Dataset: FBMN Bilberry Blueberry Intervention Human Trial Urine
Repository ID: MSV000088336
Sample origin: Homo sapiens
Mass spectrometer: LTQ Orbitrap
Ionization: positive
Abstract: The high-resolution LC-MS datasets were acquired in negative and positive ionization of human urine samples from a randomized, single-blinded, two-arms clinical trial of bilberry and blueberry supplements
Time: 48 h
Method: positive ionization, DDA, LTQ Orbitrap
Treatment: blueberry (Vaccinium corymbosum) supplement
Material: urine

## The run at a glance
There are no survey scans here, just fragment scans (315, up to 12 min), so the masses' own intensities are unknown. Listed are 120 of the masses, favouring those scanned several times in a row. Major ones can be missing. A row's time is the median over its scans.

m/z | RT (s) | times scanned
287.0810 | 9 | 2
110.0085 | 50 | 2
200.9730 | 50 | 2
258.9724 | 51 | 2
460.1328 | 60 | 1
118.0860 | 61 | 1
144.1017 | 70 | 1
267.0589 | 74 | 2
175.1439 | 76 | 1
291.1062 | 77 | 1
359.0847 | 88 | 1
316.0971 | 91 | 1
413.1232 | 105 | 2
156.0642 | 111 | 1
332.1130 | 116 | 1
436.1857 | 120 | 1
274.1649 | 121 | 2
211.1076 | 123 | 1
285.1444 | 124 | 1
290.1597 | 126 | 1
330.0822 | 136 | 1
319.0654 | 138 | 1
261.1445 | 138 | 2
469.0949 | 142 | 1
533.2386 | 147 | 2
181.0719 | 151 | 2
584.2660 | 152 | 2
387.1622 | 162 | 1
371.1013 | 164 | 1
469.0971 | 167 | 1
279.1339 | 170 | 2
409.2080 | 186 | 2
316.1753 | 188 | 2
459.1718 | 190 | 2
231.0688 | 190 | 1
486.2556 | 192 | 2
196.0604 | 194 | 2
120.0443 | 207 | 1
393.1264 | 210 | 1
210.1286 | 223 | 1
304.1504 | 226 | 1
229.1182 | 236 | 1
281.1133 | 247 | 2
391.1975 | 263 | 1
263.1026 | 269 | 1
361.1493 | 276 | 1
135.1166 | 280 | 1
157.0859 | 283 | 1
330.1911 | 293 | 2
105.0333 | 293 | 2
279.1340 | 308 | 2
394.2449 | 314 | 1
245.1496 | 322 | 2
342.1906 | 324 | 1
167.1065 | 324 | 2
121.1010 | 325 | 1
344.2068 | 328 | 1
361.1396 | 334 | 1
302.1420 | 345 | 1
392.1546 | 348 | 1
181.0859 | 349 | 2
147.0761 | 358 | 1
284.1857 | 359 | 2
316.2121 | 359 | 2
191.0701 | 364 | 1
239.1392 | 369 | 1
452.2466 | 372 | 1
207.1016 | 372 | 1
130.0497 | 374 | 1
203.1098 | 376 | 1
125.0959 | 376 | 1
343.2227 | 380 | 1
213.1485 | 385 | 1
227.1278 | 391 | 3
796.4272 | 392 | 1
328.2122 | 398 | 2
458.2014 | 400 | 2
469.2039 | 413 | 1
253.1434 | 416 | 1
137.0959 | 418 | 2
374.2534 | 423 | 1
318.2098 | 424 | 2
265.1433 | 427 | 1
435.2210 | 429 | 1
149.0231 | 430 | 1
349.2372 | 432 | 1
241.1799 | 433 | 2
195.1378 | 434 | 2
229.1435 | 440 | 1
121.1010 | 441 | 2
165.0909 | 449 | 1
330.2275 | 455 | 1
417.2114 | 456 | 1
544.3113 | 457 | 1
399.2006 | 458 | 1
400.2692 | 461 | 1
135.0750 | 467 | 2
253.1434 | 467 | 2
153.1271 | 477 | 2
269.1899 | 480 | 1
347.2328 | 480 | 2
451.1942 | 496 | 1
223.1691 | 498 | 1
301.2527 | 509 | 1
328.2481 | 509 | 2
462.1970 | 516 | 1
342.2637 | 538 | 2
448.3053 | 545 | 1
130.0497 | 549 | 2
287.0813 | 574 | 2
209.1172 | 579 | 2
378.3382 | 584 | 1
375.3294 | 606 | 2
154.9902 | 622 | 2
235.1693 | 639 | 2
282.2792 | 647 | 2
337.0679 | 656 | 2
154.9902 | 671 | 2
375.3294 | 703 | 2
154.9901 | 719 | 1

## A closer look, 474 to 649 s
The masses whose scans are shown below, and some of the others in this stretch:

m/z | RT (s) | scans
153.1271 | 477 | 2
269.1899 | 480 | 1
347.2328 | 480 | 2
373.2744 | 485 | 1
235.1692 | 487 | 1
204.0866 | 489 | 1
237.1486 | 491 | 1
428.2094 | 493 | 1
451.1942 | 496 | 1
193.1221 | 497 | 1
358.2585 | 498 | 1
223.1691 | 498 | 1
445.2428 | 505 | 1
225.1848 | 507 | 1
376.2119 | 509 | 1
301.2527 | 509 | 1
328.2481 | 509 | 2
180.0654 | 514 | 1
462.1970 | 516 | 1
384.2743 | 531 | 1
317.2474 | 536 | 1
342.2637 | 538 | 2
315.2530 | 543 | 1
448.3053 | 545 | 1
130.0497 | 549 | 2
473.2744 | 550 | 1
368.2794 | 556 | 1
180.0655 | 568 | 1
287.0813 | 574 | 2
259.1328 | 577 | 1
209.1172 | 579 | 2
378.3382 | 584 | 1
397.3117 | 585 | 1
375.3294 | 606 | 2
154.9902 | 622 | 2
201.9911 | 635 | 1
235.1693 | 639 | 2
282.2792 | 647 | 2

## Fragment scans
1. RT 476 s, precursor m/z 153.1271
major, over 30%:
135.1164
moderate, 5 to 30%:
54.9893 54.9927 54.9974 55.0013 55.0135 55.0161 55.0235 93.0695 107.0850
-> Fragment formulas: 135.1164 C10H15+, 107.0850 C8H11+, 93.0695 C7H9+. The ion is C10H17O+. Some main peaks are unassigned, so the spectrum may be mixed.

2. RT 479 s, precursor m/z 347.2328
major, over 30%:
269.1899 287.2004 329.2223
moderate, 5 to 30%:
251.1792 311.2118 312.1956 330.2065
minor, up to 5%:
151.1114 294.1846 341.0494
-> Fragments: 329.2223 C20H29N2O2+, 287.2004 C19H27O2+, 269.1899 C19H25O+, 251.1792 C19H23+. Ion C20H31N2O3+, likely [M+H]+ of C20H30N2O3; structure open. Confidence 0.93. Class: Steroids and steroid derivatives.
Ranked candidates for C20H30N2O3 [M+H]+: CC12CC(O)C3C(CCC4=CC(NC(N)=O)CCC43C)C1CCC2=O: 0.15 | not listed: 0.85

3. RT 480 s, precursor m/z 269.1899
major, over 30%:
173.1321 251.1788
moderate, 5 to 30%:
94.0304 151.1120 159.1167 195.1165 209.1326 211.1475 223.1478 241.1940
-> Assigned ions: 251.1788 C19H23+, 173.1321 C13H17+. Tentative composition C19H25O+. Confidence 0.85.

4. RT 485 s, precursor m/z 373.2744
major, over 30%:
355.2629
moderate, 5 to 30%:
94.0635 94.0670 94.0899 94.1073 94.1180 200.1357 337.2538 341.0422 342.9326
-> Ion C24H37O3+, likely [M+H]+ of C24H36O3; structure open. Confidence 0.83. Class: Steroids and steroid derivatives.
Ranked candidates for C24H40O5 [M+H-2H2O]+: Muricholic acid, CC(CCC(=O)O)C1CCC2C3C(O)C(O)C4CC(O)CCC4(C)C3CCC12C: 0.16 | not listed: 0.84

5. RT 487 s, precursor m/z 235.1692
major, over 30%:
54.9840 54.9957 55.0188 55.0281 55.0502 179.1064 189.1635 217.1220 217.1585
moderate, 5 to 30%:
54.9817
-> Assigned ions: 217.1585 C15H21O+, 189.1635 C14H21+, 179.1064 C11H15O2+. Ion C15H23O2+, likely [M+H]+ of C15H22O2; structure open. Some main peaks are unassigned, so the spectrum may be mixed.

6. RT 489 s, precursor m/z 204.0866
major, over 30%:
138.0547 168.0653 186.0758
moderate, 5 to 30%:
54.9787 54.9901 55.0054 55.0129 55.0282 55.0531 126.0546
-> Fragment formulas: 186.0758 C8H12NO4+, 168.0653 C8H10NO3+. Ion C8H14NO5+, likely [M+H]+ of C8H13NO5; structure open. Confidence 0.77.

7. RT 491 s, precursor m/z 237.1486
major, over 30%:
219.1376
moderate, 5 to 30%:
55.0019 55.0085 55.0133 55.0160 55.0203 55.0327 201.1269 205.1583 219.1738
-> Fragments: 219.1376 C14H19O2+, 201.1269 C14H17O+. The ion is C14H21O3+. Confidence 0.97.

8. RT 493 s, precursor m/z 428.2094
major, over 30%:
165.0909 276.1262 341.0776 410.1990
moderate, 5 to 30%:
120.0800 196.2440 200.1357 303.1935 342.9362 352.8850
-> Tentative composition C21H34NO6S+. A better scan would help confirm this. Confidence 0.71.

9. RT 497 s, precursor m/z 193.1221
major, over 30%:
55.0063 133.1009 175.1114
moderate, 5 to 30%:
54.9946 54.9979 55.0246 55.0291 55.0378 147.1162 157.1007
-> Assigned ions: 175.1114 C12H15O+, 157.1007 C12H13+, 147.1162 C11H15+, 133.1009 C10H13+. The ion is C12H17O2+. Some main peaks are unassigned, so the spectrum may be mixed.

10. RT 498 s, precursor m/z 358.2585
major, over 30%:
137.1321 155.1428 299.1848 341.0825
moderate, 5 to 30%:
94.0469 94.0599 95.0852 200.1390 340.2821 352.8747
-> Tentative composition C19H36NO5+. Confidence 0.88.

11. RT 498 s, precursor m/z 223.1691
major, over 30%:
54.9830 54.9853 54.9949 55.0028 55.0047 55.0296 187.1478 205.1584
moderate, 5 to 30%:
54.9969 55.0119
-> Fragments: 205.1584 C14H21O+, 187.1478 C14H19+. The ion is C14H23O2+. Some main peaks are unassigned, so the spectrum may be mixed.

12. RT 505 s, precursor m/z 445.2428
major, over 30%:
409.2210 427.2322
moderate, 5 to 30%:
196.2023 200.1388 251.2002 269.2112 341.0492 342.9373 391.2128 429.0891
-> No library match. Formula candidates: C22H37O9+, score 0.80. The first would be C22H36O9 as [M+H]+. Under C22H37O9+: assigned product ions: 427.2322 C22H35O8+, 409.2210 C22H33O7+, 269.2112 C16H29O3+, 251.2002 C16H27O2+. Losses from the precursor: H2O to 427.2322, 2 H2O to 409.2210.

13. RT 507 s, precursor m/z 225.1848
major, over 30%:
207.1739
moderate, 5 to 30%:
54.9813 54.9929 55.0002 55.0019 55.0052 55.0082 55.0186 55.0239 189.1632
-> Assigned product ions: 207.1739 C14H23O+, 189.1632 C14H21+. The ion is C14H25O2+. Confidence 0.97.
Ranked candidates for C14H24O2 [M+H]+: CC1(C)C2CCC1(C)C1(CCCC(O)O1)C2: 0.07 | 14-methyl-1-oxacyclotetradec-11-en-2-one, CC1CC=CCCCCCCCCC(=O)O1: 0.04 | not listed: 0.89

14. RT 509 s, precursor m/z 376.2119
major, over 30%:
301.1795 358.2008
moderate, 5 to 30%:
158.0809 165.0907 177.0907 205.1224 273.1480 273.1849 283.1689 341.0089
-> Peaks explained: 358.2008 C21H28NO4+, 301.1795 C19H25O3+, 283.1689 C19H23O2+, 273.1849 C18H25O2+, 165.0907 C10H13O2+, 158.0809 C7H12NO3+. Ion C21H30NO5+, likely [M+H]+ of C21H29NO5; structure open. Confidence 0.74.

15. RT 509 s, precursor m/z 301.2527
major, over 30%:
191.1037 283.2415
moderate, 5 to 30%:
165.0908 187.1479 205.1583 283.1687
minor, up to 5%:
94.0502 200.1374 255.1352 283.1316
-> Fragments: 283.2415 C21H31+, 205.1583 C14H21O+, 187.1479 C14H19+. Tentative composition C21H33O+. Confidence 0.85.

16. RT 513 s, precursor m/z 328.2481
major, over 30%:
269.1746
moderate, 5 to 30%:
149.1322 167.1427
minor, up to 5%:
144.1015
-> Fragment formulas: 269.1746 C15H25O4+, 167.1427 C11H19O+, 149.1322 C11H17+. The ion is C18H34NO4+. Confidence 1.00. Class: Fatty Acyls.

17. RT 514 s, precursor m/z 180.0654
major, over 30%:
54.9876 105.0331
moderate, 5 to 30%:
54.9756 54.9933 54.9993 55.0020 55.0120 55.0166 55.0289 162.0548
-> The ion is C9H10NO3+. A better scan would help confirm this. Some main peaks are unassigned, so the spectrum may be mixed.

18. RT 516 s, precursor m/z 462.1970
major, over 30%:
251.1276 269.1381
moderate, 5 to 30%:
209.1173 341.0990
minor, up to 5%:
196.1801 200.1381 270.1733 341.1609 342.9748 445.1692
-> Ion C20H32NO11+, likely [M+NH4]+ of C20H28O11; structure open. A better scan would help confirm this. Confidence 0.76.

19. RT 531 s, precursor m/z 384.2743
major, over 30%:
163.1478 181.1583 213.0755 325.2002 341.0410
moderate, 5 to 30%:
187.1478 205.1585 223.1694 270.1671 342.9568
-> Fragment formulas: 325.2002 C18H29O5+, 213.0755 C10H13O5+, 205.1585 C14H21O+, 187.1478 C14H19+, 181.1583 C12H21O+, 163.1478 C12H19+. The ion is C21H38NO5+. Confidence 1.00.

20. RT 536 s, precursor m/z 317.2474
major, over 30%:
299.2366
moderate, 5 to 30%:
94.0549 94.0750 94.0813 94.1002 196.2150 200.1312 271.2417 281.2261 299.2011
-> Assigned product ions: 299.2366 C21H31O+, 281.2261 C21H29+, 271.2417 C20H31+. Ion C21H33O2+, likely [M+H]+ of C21H32O2; structure open. Confidence 0.90.
Ranked candidates for C21H32O2 [M+H]+: 5beta-pregnan-3,20-dione, CC(=O)C1CCC2C3CCC4CC(=O)CCC4(C)C3CCC12C: 0.31 | pregnenolone, CC(=O)C1CCC2C3CC=C4CC(O)CCC4(C)C3CCC12C: 0.21 | Norboletone, CCC1(O)CCC2C3CCC4=CC(=O)CCC4C3CCC21CC: 0.06 | not listed: 0.42

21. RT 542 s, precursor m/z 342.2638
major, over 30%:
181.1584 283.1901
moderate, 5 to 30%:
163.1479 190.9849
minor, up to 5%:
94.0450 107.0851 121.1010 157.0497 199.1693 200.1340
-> Fragments: 283.1901 C16H27O4+, 181.1584 C12H21O+. The ion is C19H36NO4+. Confidence 1.00. Class: Fatty Acyls.

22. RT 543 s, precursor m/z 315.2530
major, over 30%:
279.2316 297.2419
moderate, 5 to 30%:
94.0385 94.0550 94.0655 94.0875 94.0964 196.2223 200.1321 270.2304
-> Peaks explained: 297.2419 C18H33O3+, 279.2316 C18H31O2+. Ion C18H35O4+, likely [M+H]+ of C18H34O4; structure open. Confidence 0.94.

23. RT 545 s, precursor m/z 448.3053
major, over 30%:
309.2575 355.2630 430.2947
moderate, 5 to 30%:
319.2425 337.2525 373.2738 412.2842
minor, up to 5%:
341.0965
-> The ion is C26H42NO5+. Confidence 1.00. Class: Steroids and steroid derivatives.

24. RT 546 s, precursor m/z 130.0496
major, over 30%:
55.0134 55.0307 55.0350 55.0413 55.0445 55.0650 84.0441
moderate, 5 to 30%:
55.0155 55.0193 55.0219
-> Ion C5H8NO3+, likely [M+H]+ of C5H7NO3; structure open. Some main peaks are unassigned, so the spectrum may be mixed.

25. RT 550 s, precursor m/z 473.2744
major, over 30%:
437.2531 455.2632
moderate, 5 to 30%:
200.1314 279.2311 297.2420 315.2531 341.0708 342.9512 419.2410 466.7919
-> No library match. Formula candidates: C24H41O9+, score 0.90; C25H37N4O5+, score 0.08. The first would be C24H40O9 as [M+H]+. Under C24H41O9+: fragment formulas: 455.2632 C24H39O8+, 437.2531 C24H37O7+, 419.2410 C24H35O6+, 315.2531 C18H35O4+, 297.2420 C18H33O3+, 279.2311 C18H31O2+. Losses from the precursor: H2O to 455.2632, 2 H2O to 437.2531, 3 H2O to 419.2410, C6H8O6 to 297.2420.

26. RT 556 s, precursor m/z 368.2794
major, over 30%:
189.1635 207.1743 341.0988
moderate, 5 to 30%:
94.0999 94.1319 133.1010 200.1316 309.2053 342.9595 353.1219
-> Assigned ions: 309.2053 C18H29O4+, 207.1743 C14H23O+, 189.1635 C14H21+, 133.1010 C10H13+. The ion is C21H38NO4+. Confidence 0.98.

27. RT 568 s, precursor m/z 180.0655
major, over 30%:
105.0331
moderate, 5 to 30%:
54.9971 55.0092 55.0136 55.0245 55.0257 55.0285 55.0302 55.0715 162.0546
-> Assigned product ions: 162.0546 C9H8NO2+, 105.0331 C7H5O+. Ion C9H10NO3+, likely [M+H]+ of C9H9NO3; structure open. Some main peaks are unassigned, so the spectrum may be mixed.

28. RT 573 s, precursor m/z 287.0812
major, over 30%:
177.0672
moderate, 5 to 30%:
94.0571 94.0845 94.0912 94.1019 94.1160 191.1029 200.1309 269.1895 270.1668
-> Ion C9H21O6P2+, likely [M+H]+ of C9H20O6P2; structure open. A better scan would help confirm this. Confidence 0.70.
Ranked candidates for C9H20O6P2 [M+H]+: CCC1(COP(C)(=O)OC)COP(C)(=O)OC1: 0.24 | not listed: 0.76

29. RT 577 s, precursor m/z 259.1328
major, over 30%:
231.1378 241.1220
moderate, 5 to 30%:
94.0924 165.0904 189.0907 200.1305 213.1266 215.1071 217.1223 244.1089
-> Peaks explained: 241.1220 C16H17O2+, 231.1378 C15H19O2+, 215.1071 C14H15O2+. The ion is C16H19O3+. Confidence 1.00.

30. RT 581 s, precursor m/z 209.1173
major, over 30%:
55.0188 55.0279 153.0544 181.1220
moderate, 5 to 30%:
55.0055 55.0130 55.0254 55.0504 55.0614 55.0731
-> Fragments: 181.1220 C11H17O2+, 153.0544 C8H9O3+. The ion is C12H17O3+. Some main peaks are unassigned, so the spectrum may be mixed.

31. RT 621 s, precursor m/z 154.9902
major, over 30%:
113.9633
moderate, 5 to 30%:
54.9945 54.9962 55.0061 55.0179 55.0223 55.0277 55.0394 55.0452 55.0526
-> Likely inorganic or metal-containing ion. A better scan would help confirm this. Confidence 0.78.

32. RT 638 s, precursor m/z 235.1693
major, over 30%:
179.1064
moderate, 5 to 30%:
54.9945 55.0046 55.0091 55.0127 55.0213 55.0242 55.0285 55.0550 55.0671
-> Ion C15H23O2+, likely [M+H]+ of C15H22O2; structure open. Some main peaks are unassigned, so the spectrum may be mixed.

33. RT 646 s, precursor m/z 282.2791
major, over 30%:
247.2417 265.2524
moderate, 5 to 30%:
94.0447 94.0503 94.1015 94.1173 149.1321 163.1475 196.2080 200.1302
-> Assigned ions: 265.2524 C18H33O+, 247.2417 C18H31+, 149.1321 C11H17+. The ion is C18H36NO+. Confidence 1.00.

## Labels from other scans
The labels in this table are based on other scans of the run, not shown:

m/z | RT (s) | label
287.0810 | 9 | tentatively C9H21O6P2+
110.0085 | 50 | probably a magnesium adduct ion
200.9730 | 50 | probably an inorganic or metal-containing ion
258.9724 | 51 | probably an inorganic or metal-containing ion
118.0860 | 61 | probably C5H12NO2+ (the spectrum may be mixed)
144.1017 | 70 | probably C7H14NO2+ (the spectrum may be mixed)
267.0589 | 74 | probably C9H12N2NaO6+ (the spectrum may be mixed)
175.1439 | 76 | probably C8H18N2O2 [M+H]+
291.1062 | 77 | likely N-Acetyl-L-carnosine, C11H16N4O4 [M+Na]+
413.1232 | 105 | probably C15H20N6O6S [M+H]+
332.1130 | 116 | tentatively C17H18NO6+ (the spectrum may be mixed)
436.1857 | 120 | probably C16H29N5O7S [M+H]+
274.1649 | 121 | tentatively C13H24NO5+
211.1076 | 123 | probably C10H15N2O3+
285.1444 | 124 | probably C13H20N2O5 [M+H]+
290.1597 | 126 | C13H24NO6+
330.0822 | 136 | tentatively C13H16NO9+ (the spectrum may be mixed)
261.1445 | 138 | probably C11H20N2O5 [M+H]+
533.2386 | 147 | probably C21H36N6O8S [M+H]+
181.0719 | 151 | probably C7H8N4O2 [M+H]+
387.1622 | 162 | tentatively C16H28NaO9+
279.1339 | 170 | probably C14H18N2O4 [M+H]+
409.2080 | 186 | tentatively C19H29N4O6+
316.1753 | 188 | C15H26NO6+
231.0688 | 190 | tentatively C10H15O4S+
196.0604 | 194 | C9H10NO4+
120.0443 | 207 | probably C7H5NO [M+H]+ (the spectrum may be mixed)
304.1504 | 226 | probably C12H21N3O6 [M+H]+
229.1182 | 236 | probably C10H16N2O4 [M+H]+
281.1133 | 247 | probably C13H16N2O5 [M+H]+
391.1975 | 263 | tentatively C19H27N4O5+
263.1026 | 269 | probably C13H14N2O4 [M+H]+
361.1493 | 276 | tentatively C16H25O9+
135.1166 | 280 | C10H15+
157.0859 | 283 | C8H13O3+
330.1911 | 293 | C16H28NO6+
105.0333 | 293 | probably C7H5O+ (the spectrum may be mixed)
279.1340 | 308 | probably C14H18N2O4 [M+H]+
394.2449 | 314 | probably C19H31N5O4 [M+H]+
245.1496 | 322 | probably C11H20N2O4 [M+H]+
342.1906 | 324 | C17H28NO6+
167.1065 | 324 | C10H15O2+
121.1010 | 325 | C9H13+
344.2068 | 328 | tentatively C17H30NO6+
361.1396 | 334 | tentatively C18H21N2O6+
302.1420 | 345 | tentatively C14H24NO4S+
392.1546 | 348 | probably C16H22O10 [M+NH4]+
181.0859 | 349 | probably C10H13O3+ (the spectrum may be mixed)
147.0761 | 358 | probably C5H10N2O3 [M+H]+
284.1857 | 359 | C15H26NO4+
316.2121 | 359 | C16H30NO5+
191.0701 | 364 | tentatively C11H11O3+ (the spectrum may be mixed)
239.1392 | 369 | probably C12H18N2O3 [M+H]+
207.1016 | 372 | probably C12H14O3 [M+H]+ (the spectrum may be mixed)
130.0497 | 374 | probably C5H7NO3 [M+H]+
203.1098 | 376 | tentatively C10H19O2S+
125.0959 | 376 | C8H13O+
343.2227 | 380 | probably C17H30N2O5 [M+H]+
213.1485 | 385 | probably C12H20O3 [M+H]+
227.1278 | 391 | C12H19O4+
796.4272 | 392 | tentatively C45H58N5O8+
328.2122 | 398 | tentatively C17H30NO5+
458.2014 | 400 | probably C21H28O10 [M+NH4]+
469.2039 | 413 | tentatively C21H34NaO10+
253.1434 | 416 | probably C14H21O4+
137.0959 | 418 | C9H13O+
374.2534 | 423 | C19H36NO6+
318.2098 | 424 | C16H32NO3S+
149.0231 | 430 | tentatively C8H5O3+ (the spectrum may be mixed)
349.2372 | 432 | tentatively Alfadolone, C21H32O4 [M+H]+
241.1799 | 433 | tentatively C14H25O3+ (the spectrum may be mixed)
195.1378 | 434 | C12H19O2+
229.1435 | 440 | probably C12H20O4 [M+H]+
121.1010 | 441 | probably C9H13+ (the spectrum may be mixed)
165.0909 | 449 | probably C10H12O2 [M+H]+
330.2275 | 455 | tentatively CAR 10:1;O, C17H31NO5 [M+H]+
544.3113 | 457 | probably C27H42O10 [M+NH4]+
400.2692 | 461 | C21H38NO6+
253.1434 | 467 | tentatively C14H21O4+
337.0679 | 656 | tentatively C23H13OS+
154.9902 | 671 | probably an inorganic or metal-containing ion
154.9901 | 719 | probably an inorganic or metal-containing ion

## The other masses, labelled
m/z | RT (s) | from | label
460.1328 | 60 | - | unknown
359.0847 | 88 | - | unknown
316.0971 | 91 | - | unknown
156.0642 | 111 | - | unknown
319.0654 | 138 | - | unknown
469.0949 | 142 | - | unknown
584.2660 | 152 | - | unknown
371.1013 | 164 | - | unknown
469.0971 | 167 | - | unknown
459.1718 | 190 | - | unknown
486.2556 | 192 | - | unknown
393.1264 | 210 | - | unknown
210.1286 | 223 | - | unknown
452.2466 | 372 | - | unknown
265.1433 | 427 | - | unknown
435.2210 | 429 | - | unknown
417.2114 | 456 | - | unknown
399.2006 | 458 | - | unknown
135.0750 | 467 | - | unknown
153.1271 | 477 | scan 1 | probably C10H17O+ (the spectrum may be mixed)
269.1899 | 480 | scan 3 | tentatively C19H25O+
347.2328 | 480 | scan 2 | probably C20H30N2O3 [M+H]+
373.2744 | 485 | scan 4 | probably C24H36O3 [M+H]+
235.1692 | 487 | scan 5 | probably C15H22O2 [M+H]+ (the spectrum may be mixed)
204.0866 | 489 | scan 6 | probably C8H13NO5 [M+H]+
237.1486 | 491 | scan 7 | C14H21O3+
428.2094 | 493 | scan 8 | tentatively C21H34NO6S+
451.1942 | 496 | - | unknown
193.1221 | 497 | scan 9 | probably C12H17O2+ (the spectrum may be mixed)
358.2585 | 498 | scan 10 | tentatively C19H36NO5+
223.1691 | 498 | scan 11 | probably C14H23O2+ (the spectrum may be mixed)
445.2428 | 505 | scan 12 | unknown
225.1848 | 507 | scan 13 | C14H25O2+
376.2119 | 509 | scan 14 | probably C21H29NO5 [M+H]+
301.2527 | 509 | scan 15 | tentatively C21H33O+
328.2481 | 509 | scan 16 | C18H34NO4+
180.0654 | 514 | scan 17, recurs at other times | probably C9H10NO3+ (the spectrum may be mixed) (perhaps background, or a peak's tail)
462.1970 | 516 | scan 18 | probably C20H28O11 [M+NH4]+
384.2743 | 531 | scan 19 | C21H38NO5+
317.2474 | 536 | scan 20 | probably C21H32O2 [M+H]+
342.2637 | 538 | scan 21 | C19H36NO4+
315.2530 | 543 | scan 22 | probably C18H34O4 [M+H]+
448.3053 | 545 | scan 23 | C26H42NO5+
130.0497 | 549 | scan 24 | probably C5H7NO3 [M+H]+ (the spectrum may be mixed)
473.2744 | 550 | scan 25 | unknown
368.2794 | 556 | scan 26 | C21H38NO4+
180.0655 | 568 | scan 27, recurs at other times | probably C9H9NO3 [M+H]+ (the spectrum may be mixed) (perhaps background, or a peak's tail)
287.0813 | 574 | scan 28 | probably C9H20O6P2 [M+H]+
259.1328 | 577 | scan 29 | C16H19O3+
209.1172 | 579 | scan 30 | probably C12H17O3+ (the spectrum may be mixed)
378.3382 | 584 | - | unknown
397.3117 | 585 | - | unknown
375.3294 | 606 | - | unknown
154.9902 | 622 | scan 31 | probably an inorganic or metal-containing ion
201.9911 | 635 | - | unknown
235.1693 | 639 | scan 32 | probably C15H22O2 [M+H]+ (the spectrum may be mixed)
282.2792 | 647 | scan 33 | C18H36NO+
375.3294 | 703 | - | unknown